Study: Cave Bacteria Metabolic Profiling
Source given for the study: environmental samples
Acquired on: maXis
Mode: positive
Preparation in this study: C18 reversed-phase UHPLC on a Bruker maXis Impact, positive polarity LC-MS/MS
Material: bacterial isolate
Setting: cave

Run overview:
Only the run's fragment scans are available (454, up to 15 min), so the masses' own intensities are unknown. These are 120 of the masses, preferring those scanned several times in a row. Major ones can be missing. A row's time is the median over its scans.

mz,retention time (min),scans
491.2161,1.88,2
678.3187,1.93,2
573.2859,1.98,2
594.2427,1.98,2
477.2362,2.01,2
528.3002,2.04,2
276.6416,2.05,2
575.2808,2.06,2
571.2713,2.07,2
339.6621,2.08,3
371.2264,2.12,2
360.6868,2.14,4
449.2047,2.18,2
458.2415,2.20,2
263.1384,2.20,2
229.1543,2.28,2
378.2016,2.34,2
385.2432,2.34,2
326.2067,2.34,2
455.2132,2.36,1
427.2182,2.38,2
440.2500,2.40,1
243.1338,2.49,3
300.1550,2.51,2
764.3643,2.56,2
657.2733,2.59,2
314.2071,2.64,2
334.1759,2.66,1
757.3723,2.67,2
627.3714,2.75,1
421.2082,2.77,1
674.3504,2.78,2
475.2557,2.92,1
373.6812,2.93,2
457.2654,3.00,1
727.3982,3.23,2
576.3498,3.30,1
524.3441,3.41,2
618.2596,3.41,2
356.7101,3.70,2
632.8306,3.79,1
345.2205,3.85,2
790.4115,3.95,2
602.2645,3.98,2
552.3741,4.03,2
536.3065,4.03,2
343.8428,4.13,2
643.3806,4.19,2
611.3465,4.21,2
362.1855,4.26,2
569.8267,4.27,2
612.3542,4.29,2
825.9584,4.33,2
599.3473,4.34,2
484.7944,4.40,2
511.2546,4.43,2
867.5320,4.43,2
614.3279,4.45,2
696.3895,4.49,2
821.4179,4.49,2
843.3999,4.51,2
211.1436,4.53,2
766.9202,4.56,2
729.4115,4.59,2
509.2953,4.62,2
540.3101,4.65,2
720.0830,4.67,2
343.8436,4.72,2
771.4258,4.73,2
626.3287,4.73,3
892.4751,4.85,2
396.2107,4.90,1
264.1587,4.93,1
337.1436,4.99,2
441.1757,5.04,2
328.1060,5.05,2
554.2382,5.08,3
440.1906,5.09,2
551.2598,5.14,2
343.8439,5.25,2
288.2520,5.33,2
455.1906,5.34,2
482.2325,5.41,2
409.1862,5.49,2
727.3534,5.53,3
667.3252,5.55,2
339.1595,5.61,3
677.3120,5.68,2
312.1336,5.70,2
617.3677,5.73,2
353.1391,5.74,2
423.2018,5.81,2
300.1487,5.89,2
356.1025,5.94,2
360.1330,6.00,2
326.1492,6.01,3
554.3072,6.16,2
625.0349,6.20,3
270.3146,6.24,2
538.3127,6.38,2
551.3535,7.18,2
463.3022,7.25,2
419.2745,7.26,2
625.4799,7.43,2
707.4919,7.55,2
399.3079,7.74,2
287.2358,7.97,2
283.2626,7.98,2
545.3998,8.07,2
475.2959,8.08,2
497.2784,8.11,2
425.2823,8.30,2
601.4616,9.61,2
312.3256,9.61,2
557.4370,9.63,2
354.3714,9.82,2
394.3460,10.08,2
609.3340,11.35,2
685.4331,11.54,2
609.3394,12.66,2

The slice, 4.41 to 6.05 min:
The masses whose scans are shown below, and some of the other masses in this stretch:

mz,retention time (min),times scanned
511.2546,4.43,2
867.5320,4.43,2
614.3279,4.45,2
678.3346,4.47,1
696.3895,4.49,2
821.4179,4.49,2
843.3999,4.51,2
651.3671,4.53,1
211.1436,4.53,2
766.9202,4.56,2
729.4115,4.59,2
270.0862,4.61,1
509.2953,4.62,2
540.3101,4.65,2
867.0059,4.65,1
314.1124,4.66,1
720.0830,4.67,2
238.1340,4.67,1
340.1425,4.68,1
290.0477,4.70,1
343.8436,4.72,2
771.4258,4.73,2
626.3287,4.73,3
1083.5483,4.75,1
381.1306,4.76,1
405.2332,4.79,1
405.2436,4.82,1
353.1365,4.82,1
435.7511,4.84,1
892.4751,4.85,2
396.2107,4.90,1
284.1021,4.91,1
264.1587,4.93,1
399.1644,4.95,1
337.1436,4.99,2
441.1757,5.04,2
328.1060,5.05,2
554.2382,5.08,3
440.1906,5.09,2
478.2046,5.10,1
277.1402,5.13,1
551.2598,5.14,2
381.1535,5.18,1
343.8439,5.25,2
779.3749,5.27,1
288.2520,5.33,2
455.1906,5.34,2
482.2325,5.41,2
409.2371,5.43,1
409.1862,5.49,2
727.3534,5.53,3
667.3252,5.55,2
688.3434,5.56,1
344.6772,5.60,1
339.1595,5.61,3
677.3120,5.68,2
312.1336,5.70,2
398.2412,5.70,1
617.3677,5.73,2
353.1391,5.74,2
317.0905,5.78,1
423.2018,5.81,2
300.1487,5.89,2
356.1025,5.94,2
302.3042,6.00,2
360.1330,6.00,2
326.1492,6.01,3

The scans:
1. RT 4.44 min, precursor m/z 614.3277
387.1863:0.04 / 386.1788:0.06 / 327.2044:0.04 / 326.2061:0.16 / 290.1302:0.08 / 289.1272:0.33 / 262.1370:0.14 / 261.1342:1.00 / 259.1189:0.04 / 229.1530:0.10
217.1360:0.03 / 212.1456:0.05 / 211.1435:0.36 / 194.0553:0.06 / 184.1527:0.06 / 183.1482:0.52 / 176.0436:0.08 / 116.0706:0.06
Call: Tentative composition C30H44N7O7+. Confidence 0.57.
Assigned peaks: 116.0706 = C5H10NO2+ | 183.1482 = C10H19N2O+ | 194.0553 = C8H8N3O3+ | 211.1435 = C11H19N2O2+ | 229.1530 = C11H21N2O3+

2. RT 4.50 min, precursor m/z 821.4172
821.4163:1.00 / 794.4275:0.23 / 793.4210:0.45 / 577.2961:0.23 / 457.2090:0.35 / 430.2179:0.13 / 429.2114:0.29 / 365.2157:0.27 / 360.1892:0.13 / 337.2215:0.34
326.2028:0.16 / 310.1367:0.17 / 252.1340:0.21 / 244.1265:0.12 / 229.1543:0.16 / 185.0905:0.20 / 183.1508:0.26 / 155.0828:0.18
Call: Likely formula C41H56N8O10 ([M+H]+, ion C41H57N8O10+). Confidence 0.76.
Assigned peaks: 155.0828 = C7H11N2O2+ | 183.1508 = C10H19N2O+ | 252.1340 = C12H18N3O3+ | 326.2028 = C11H28N5O6+ | 793.4210 = C40H57N8O9+ loss of CO | 821.4163 = C41H57N8O10+ precursor

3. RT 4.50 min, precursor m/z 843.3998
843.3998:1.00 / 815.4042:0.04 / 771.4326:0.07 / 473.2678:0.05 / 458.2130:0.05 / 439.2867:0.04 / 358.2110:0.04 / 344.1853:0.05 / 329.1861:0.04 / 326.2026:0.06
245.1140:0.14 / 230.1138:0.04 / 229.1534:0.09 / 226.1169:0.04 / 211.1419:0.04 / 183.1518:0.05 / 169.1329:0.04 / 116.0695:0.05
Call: Elutes with scan 2, and together they fit one molecule, C41H56N8O10, as [M+H]+ there and [M+Na]+ here. So this ion is probably C41H56N8NaO10+.
Assigned peaks: 815.4042 = C40H56N8NaO9+ loss of CO | 843.3998 = C41H56N8NaO10+ precursor

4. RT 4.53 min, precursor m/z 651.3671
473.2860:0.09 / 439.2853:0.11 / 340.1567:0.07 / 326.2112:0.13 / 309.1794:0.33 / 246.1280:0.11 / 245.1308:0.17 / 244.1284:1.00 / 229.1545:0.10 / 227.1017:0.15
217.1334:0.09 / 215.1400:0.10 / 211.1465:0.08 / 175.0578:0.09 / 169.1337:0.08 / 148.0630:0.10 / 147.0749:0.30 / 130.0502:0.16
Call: Likely formula C31H50N6O9 ([M+H]+, ion C31H51N6O9+). This scan alone may not settle the call. Confidence 0.85.
Assigned peaks: 130.0502 = C5H8NO3+ | 148.0630 = C6H6N5+ | 169.1337 = C9H17N2O+ | 215.1400 = C10H19N2O3+ | 217.1334 = C13H17N2O+ | 229.1545 = C11H21N2O3+ | 244.1284 = C10H18N3O4+ | 246.1280 = C18H16N+

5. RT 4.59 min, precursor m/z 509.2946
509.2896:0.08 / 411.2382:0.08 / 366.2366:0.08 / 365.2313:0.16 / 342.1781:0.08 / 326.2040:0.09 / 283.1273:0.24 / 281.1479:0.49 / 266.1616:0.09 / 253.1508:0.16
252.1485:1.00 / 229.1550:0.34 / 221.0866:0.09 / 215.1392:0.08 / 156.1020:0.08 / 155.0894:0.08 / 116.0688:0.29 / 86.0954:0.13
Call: Tentative composition C25H41N4O7+. Confidence 0.56.
Assigned peaks: 86.0954 = C5H12N+ | 156.1020 = C8H14NO2+ | 215.1392 = C10H19N2O3+ | 221.0866 = C6H13N4O5+ | 229.1550 = C11H21N2O3+ | 252.1485 = C16H18N3+ | 266.1616 = C11H24NO6+

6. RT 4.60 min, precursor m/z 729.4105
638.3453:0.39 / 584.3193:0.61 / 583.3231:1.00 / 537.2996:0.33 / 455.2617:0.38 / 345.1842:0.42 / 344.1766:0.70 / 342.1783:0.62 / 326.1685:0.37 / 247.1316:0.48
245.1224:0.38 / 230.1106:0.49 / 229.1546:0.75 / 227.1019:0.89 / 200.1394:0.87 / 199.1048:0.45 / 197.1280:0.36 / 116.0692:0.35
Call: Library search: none. No confident formula. Mass differences fit C3H9NO2 to 638.3453. Fragments with one fitting formula: 116.0692 C5H10NO2+.

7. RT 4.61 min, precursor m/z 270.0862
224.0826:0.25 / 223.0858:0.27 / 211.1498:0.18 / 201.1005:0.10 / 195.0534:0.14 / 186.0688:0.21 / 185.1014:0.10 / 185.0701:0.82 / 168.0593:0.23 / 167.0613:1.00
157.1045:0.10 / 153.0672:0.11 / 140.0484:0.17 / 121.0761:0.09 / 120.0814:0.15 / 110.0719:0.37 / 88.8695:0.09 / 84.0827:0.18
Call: Tentative composition C14H12N3O3+. Confidence 0.58.
Assigned peaks: 140.0484 = C10H6N+ | 167.0613 = C11H7N2+ | 185.0701 = C11H9N2O+ loss of C3H3NO2 | 195.0534 = C12H7N2O+ loss of C2H5NO2 | 224.0826 = C13H10N3O+ loss of CH2O2
Structure candidates for C14H11N3O3 [M+H]+, most likely first: O=C(O)CNC(=O)c1nccc2c1[nH]c1ccccc12 (in silico) (0.11) | other (0.89)

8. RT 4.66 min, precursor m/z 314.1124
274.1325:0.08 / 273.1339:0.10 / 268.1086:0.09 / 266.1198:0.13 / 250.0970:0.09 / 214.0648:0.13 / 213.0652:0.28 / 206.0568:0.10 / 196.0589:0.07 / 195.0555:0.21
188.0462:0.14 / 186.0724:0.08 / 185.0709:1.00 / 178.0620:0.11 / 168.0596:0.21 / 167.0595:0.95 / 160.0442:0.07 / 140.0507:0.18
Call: [M+H]+ of C16H15N3O4; best candidate, uncertain: CC(O)C(NC(=O)c1cc2c(cn1)[nH]c1ccccc12)C(=O)O. Confidence 0.60.
Assigned peaks: 140.0507 = C10H6N+ | 167.0595 = C11H7N2+ | 178.0620 = C8H8N3O2+ | 185.0709 = C11H9N2O+ | 188.0462 = C9H6N3O2+ | 195.0555 = C12H7N2O+ | 206.0568 = C9H8N3O3+ | 213.0652 = C12H9N2O2+ | 250.0970 = C15H12N3O+ loss of CH2O2 + H2O | 268.1086 = C15H14N3O2+ loss of CH2O2
Structure candidates for C16H15N3O4 [M+H]+, most likely first: CC(O)C(NC(=O)c1cc2c(cn1)[nH]c1ccccc12)C(=O)O (0.60) | other (0.40)

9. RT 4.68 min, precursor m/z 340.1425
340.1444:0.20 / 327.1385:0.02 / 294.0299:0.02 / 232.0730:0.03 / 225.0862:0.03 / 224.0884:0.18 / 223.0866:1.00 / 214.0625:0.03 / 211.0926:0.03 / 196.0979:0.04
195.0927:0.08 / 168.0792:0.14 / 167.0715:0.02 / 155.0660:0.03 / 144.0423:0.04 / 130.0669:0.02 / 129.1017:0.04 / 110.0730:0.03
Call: Tentative composition C22H18N3O+. Confidence 0.65.
Assigned peaks: 168.0792 = C12H10N+ | 195.0927 = C13H11N2+ | 223.0866 = C14H11N2O+ | 340.1444 = C22H18N3O+ precursor
Structure candidates for C22H17N3O [M+H]+, most likely first: Lysiformine, Oc1cnc(Cc2c[nH]c3ccccc23)cc1-c1c[nH]c2ccccc12 (0.46) | other (0.54)

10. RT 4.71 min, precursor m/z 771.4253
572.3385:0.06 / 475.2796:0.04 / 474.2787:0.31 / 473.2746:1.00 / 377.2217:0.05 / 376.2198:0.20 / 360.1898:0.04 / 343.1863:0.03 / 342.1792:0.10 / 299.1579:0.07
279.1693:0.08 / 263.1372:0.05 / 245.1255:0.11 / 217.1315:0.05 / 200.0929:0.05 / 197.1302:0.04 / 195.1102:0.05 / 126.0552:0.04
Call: Tentative composition C39H59N6O10+. Confidence 0.65.
Assigned peaks: 126.0552 = C6H8NO2+ | 197.1302 = C10H17N2O2+ | 245.1255 = C9H17N4O4+

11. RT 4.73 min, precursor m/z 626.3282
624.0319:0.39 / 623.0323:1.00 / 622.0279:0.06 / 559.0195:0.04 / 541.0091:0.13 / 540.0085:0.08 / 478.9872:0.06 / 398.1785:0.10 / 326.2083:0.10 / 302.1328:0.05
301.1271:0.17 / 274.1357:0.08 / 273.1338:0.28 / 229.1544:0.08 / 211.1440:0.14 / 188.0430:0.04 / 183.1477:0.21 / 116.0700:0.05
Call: Likely formula C31H43N7O7 ([M+H]+, ion C31H44N7O7+). Much of the strong signal is not assigned to this ion.

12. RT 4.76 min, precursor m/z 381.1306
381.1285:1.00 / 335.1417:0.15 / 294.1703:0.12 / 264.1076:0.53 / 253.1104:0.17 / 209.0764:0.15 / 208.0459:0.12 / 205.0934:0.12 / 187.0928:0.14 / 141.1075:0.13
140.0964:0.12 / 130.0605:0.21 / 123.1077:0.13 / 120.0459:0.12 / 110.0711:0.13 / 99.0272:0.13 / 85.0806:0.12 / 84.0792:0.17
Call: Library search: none. No confident formula. Fragments with one fitting formula: 84.0792 C5H10N+.

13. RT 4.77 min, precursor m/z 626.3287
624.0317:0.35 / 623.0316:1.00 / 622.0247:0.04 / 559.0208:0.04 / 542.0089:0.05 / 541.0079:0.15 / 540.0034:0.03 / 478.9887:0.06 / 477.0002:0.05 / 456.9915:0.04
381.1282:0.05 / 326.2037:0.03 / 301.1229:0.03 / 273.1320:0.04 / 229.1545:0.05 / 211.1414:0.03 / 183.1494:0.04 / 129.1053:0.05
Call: Tentative composition C31H44N7O7+. Much of the strong signal is not assigned to this ion.

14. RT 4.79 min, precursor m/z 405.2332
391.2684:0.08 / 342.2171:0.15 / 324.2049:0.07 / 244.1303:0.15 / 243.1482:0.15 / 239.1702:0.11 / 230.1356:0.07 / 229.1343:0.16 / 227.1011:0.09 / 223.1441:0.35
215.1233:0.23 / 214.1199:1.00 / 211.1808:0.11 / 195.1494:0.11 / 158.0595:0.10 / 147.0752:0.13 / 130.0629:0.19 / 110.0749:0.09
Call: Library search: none. No confident formula. Fragments with one fitting formula: 147.0752 C5H11N2O3+.

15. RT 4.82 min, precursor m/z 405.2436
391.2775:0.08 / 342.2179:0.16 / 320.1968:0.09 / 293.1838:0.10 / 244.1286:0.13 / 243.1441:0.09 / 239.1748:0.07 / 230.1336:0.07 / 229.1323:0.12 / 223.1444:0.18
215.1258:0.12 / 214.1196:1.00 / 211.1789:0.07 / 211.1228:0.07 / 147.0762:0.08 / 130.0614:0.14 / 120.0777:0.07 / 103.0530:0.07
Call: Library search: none. No confident formula.

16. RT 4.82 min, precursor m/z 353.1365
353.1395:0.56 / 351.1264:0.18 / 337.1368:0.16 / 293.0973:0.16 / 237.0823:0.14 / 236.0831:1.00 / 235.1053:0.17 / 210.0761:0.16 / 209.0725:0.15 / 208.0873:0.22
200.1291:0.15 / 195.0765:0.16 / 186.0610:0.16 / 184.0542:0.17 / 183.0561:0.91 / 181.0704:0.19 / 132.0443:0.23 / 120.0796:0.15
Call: Tentative composition C22H17N4O+. This scan alone may not settle the call.

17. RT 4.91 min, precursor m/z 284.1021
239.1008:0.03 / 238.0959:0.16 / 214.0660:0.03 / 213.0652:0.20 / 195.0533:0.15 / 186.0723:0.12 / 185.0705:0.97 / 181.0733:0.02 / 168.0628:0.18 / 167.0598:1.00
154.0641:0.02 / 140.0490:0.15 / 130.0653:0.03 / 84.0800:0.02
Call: [M+H]+ of C15H13N3O3; best candidate, uncertain: 2-(9H-pyrido[3,4-b]indole-3-carbonylamino)propanoic acid, CC(NC(=O)c1cc2c(cn1)[nH]c1ccccc12)C(=O)O. Confidence 0.51. Class: Indoles and derivatives.
Assigned peaks: 140.0490 = C10H6N+ | 167.0598 = C11H7N2+ | 185.0705 = C11H9N2O+ loss of C4H5NO2 | 195.0533 = C12H7N2O+ loss of C3H7NO2 | 213.0652 = C12H9N2O2+ loss of C3H5NO | 238.0959 = C14H12N3O+ loss of CH2O2
Structure candidates for C15H13N3O3 [M+H]+, most likely first: 2-(9H-pyrido[3,4-b]indole-3-carbonylamino)propanoic acid, CC(NC(=O)c1cc2c(cn1)[nH]c1ccccc12)C(=O)O (0.51) | CC(NC(=O)c1nccc2c1[nH]c1ccccc12)C(=O)O (in silico) (0.08) | other (0.41)

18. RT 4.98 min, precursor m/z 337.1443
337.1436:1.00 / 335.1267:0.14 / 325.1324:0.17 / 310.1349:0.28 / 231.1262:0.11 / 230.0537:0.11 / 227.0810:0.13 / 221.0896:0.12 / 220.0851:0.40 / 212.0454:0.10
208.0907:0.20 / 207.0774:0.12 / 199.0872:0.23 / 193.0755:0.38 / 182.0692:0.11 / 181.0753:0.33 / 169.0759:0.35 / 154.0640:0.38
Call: Tentative composition C22H17N4+.

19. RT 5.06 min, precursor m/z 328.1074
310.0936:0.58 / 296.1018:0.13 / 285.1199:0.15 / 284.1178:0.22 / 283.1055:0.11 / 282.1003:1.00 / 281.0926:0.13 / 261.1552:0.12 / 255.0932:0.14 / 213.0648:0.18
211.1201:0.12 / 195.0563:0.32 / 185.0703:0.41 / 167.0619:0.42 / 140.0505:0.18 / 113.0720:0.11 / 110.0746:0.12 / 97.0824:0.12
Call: Likely formula C20H13N3O2 ([M+H]+, ion C20H14N3O2+). Confidence 0.71. Class: Indoles and derivatives.
Assigned peaks: 140.0505 = C10H6N+ | 167.0619 = C11H7N2+ | 185.0703 = C11H9N2O+ | 195.0563 = C12H7N2O+ | 213.0648 = C12H9N2O2+ | 255.0932 = C18H11N2+ loss of C2H3NO2 | 282.1003 = C19H12N3+ loss of CH2O2 | 284.1178 = C19H14N3+ loss of CO2
Structure candidates for C20H13N3O2 [M+H]+, most likely first: Bisindolylmaleimide, O=C1N=C(O)C(c2c[nH]c3ccccc23)=C1c1c[nH]c2ccccc12 (0.46) | other (0.54)

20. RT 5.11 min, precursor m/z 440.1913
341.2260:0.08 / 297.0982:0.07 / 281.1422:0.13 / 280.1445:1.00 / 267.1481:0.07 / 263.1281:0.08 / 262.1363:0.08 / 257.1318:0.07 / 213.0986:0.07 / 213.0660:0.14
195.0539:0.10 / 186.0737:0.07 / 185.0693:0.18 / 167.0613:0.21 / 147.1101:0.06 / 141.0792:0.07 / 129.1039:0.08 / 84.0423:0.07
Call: Likely formula C22H25N5O5 ([M+H]+, ion C22H26N5O5+). This scan alone may not settle the call. Confidence 0.74.
Assigned peaks: 129.1039 = C6H13N2O+ | 167.0613 = C11H7N2+ | 213.0660 = C12H9N2O2+ | 213.0986 = C8H13N4O3+ | 262.1363 = C17H16N3+ | 280.1445 = C17H18N3O+ | 281.1422 = C16H17N4O+ | 297.0982 = C15H13N4O3+
Structure candidates for C22H25N5O5 [M+H]+, most likely first: CC(C)CC(NC(=O)c1cc2c(cn1)[nH]c1ccccc12)C(=O)NC(CC(N)=O)C(=O)O (in silico) (0.13) | other (0.87)

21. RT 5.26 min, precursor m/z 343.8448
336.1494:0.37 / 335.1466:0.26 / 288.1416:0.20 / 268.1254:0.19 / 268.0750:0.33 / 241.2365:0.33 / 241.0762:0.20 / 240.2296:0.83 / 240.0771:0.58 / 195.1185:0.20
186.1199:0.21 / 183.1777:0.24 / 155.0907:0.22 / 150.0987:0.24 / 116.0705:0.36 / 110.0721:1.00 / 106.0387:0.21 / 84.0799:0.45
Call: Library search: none. No confident formula. Fragments with one fitting formula: 116.0705 C5H10NO2+, 84.0799 C5H10N+.

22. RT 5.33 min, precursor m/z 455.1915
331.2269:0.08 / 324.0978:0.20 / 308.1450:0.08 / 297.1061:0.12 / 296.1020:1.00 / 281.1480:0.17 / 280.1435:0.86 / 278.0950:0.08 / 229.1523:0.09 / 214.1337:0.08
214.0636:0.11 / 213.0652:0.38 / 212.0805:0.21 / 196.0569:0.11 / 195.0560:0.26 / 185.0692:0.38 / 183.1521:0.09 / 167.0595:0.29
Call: Tentative composition C23H27N4O6+. Confidence 0.53.
Assigned peaks: 167.0595 = C11H7N2+ | 195.0560 = C12H7N2O+ | 212.0805 = C12H10N3O+ | 213.0652 = C12H9N2O2+ | 214.1337 = C13H16N3+ | 229.1523 = C11H21N2O3+ | 280.1435 = C17H18N3O+ | 296.1020 = C16H14N3O3+ | 324.0978 = C17H14N3O4+

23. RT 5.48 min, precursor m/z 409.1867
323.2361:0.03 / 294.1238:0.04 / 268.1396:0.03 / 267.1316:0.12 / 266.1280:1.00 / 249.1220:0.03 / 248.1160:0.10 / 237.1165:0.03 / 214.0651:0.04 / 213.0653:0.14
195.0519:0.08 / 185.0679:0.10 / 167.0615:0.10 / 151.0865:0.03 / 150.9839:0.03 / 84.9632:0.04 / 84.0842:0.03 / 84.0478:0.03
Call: Tentatively CC(C)C(NC(=O)c1cc2c(cn1)[nH]c1ccccc12)C(=O)N1CCCC1C(=O)O or a related isomer (C22H24N4O4, [M+H]+). Confidence 0.59.
Assigned peaks: 167.0615 = C11H7N2+ | 185.0679 = C6H9N4O3+ | 195.0519 = C7H7N4O3+ | 213.0653 = C12H9N2O2+ | 266.1280 = C16H16N3O+

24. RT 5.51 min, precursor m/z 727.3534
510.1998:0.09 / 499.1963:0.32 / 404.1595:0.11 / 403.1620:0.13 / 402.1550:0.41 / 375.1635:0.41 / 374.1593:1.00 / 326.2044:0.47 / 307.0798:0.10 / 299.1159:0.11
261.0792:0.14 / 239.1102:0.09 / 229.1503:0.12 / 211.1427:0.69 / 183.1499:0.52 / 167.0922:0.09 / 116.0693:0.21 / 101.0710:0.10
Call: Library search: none. No confident formula. Fragments with one fitting formula: 116.0693 C5H10NO2+, 101.0710 C4H9N2O+.

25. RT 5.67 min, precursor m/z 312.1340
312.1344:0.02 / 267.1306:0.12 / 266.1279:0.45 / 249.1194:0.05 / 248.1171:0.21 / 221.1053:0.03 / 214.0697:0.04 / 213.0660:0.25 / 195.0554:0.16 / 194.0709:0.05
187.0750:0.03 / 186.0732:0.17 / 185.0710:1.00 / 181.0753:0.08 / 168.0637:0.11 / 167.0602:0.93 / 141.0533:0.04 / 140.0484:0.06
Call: [M+H]+ of C17H17N3O3; best candidate, uncertain: CC(C)C(NC(=O)c1cc2c(cn1)[nH]c1ccccc12)C(=O)O. Confidence 0.58.
Assigned peaks: 140.0484 = C10H6N+ | 167.0602 = C11H7N2+ | 181.0753 = C12H9N2+ | 185.0710 = C11H9N2O+ | 194.0709 = C12H8N3+ | 195.0554 = C12H7N2O+ | 213.0660 = C12H9N2O2+ loss of C5H9NO | 248.1171 = C16H14N3+ loss of CH2O2 + H2O | 266.1279 = C16H16N3O+ loss of CH2O2 | 312.1344 = C17H18N3O3+ precursor
Structure candidates for C17H17N3O3 [M+H]+, most likely first: CC(C)C(NC(=O)c1cc2c(cn1)[nH]c1ccccc12)C(=O)O (0.58) | CC(C)C(NC(=O)c1nccc2c1[nH]c1ccccc12)C(=O)O (in silico) (0.05) | other (0.37)

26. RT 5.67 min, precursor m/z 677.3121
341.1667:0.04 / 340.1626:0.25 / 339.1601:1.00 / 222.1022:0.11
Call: Tentatively 2,5-bis(3-indolylmethyl)pyrazine, c1ccc2c(Cc3cnc(Cc4c[nH]c5ccccc45)cn3)c[nH]c2c1 or a related isomer (C22H18N4, [2M+H]+). Confidence 0.51. Class: Indoles and derivatives. This ion alone may not settle the call.
Assigned peaks: 222.1022 = C14H12N3+ | 339.1601 = C22H19N4+

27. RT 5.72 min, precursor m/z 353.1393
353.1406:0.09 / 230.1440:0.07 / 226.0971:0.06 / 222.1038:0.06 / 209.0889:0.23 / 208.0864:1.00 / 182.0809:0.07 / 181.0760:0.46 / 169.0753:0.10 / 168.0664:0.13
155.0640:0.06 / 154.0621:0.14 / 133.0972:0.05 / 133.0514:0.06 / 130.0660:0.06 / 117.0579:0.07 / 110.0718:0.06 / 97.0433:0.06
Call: Likely formula C22H16N4O ([M+H]+, ion C22H17N4O+). Confidence 0.80.
Assigned peaks: 110.0718 = C5H8N3+ | 130.0660 = C9H8N+ | 133.0514 = C6H5N4+ | 169.0753 = C11H9N2+ | 181.0760 = C12H9N2+ | 208.0864 = C13H10N3+ | 222.1038 = C14H12N3+ | 226.0971 = C13H12N3O+ | 353.1406 = C22H17N4O+ precursor
Structure candidates for C22H16N4O [M+H]+, most likely first: O=C(c1cncc(Cc2c[nH]c3ccccc23)n1)c1c[nH]c2ccccc12 (in silico) (0.15) | O=C(c1cnc(Cc2c[nH]c3ccccc23)cn1)c1c[nH]c2ccccc12 (in silico) (0.03) | other (0.82)

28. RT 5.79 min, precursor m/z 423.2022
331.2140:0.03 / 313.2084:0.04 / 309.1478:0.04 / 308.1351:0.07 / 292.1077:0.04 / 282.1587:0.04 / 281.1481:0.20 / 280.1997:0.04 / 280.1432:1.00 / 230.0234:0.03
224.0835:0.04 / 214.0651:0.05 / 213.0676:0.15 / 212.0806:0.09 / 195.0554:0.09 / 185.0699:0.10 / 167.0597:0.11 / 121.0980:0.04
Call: Tentatively CC(C)CC(NC(=O)c1cc2c(cn1)[nH]c1ccccc12)C(=O)N1CCCC1C(=O)O or a related isomer (C23H26N4O4, [M+H]+). Confidence 0.63. Class: Carboxylic acids and derivatives.
Assigned peaks: 167.0597 = C11H7N2+ | 185.0699 = C11H9N2O+ | 195.0554 = C12H7N2O+ | 212.0806 = C12H10N3O+ | 224.0835 = C13H10N3O+ | 280.1432 = C17H18N3O+ | 282.1587 = C17H20N3O+ | 292.1077 = C17H14N3O2+ | 309.1478 = C20H21O3+

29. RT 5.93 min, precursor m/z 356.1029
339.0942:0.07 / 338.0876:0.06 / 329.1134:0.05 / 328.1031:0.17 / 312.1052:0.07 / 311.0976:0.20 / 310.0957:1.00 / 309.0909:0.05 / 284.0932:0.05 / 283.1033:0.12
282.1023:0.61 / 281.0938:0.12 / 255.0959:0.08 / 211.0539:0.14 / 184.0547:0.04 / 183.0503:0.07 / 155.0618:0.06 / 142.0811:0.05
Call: Tentatively Pityriacitrin B, O=C(O)c1cc2c([nH]c3ccccc32)c(C(=O)c2c[nH]c3ccccc23)n1 or a related isomer (C21H13N3O3, [M+H]+). Confidence 0.50.
Assigned peaks: 155.0618 = C10H7N2+ | 282.1023 = C19H12N3+ loss of C2H2O3 | 310.0957 = C20H12N3O+ loss of CH2O2
Structure candidates for C21H13N3O3 [M+H]+, most likely first: Pityriacitrin B, O=C(O)c1cc2c([nH]c3ccccc32)c(C(=O)c2c[nH]c3ccccc23)n1 (0.43) | O=C(O)c1cc2c([nH]c3ccccc32)c(=O)c(-c2c[nH]c3ccccc23)n1 (0.10) | other (0.47)

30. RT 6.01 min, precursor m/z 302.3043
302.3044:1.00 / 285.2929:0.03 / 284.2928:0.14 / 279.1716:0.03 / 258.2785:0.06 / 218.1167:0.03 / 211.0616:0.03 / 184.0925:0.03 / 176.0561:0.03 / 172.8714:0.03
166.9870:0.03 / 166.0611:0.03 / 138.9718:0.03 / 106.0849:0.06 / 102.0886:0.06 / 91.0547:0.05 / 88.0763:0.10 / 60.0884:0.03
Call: Tentative composition C18H40NO2+.

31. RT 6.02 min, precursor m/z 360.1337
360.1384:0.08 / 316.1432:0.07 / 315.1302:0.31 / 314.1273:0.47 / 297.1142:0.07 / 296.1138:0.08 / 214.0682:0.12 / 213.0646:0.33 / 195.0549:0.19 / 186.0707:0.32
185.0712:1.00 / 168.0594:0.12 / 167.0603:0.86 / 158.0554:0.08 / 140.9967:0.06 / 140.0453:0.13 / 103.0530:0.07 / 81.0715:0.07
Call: Likely O=C(NC(Cc1ccccc1)C(=O)O)c1nccc2c1[nH]c1ccccc12 (C21H17N3O3, [M+H]+). Confidence 0.71. Class: Carboxylic acids and derivatives.
Assigned peaks: 81.0715 = C6H9+ | 103.0530 = C8H7+ | 140.0453 = C5H6N3O2+ | 158.0554 = C5H8N3O3+ | 167.0603 = C11H7N2+ | 185.0712 = C11H9N2O+ | 195.0549 = C12H7N2O+ | 213.0646 = C12H9N2O2+ | 314.1273 = C20H16N3O+ loss of CH2O2 | 316.1432 = C20H18N3O+ loss of CO2 | 360.1384 = C21H18N3O3+ precursor
Structure candidates for C21H17N3O3 [M+H]+, most likely first: O=C(NC(Cc1ccccc1)C(=O)O)c1nccc2c1[nH]c1ccccc12 (0.71) | O=C(NC(Cc1ccccc1)C(=O)O)c1cc2c(cn1)[nH]c1ccccc12 (0.06) | other (0.23)

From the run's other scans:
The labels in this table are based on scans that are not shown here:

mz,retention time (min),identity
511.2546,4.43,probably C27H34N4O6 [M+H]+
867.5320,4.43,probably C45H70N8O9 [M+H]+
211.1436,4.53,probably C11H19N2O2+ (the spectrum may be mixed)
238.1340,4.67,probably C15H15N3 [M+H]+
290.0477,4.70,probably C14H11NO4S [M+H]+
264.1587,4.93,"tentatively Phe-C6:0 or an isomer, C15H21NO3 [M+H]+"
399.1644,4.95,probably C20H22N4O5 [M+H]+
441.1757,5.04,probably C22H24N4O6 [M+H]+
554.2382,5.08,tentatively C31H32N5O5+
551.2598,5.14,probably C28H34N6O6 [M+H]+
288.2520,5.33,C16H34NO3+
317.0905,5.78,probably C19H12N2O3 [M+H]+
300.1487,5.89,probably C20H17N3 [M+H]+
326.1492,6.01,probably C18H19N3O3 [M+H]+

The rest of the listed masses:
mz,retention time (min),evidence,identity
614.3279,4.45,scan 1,tentatively C30H44N7O7+
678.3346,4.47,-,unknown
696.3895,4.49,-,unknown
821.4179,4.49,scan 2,probably C41H56N8O10 [M+H]+
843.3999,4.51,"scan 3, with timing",probably [M+Na]+ of the molecule that gives 821.4179 (C41H56N8O10)
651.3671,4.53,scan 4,probably C31H50N6O9 [M+H]+
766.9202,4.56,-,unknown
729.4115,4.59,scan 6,unknown
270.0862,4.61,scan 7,tentatively C14H12N3O3+
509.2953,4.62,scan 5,tentatively C25H41N4O7+
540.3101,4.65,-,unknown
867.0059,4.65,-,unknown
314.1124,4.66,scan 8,"tentatively CC(O)C(NC(=O)c1cc2c(cn1)[nH]c1ccccc12)C(=O)O, C16H15N3O4 [M+H]+"
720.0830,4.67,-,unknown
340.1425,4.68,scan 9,tentatively C22H18N3O+
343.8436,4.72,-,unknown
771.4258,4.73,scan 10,tentatively C39H59N6O10+
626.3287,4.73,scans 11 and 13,probably C31H43N7O7 [M+H]+ (the spectrum may be mixed)
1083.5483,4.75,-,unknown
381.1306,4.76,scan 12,unknown
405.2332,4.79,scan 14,unknown
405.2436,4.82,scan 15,unknown
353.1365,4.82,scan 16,tentatively C22H17N4O+
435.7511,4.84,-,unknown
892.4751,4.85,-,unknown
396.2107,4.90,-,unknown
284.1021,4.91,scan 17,"tentatively 2-(9H-pyrido[3,4-b]indole-3-carbonylamino)propanoic acid, C15H13N3O3 [M+H]+"
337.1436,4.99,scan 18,tentatively C22H17N4+
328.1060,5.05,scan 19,probably C20H13N3O2 [M+H]+
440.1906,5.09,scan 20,probably C22H25N5O5 [M+H]+
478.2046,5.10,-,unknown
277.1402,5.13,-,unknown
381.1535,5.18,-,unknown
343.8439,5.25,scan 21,unknown
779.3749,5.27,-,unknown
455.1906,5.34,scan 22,tentatively C23H27N4O6+
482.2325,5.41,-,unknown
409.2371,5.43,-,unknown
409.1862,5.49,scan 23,"tentatively CC(C)C(NC(=O)c1cc2c(cn1)[nH]c1ccccc12)C(=O)N1CCCC1C(=O)O or an isomer, C22H24N4O4 [M+H]+"
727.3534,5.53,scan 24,unknown
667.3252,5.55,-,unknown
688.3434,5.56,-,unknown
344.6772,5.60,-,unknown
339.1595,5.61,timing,"probably [M+H]+ of the molecule that gives 677.3120 (tentatively 2,5-bis(3-indolylmethyl)pyrazine or an isomer)"
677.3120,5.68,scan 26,"tentatively 2,5-bis(3-indolylmethyl)pyrazine or an isomer, C22H18N4 [2M+H]+"
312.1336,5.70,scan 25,"tentatively CC(C)C(NC(=O)c1cc2c(cn1)[nH]c1ccccc12)C(=O)O, C17H17N3O3 [M+H]+"
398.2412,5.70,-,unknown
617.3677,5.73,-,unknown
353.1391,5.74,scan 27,probably C22H16N4O [M+H]+
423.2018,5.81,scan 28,"tentatively CC(C)CC(NC(=O)c1cc2c(cn1)[nH]c1ccccc12)C(=O)N1CCCC1C(=O)O or an isomer, C23H26N4O4 [M+H]+"
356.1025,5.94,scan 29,"tentatively Pityriacitrin B or an isomer, C21H13N3O3 [M+H]+"
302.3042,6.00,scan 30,tentatively C18H40NO2+
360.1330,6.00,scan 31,"likely O=C(NC(Cc1ccccc1)C(=O)O)c1nccc2c1[nH]c1ccccc12, C21H17N3O3 [M+H]+"

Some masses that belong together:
- At 4.49 min, 2 masses probably come from one molecule, C41H56N8O10: 821.4179 [M+H]+ and 843.3999 [M+Na]+.
- At 5.68 min, 2 masses probably come from one molecule, tentatively 2,5-bis(3-indolylmethyl)pyrazine or an isomer (C22H18N4): 677.3120 [2M+H]+ and 339.1595 [M+H]+.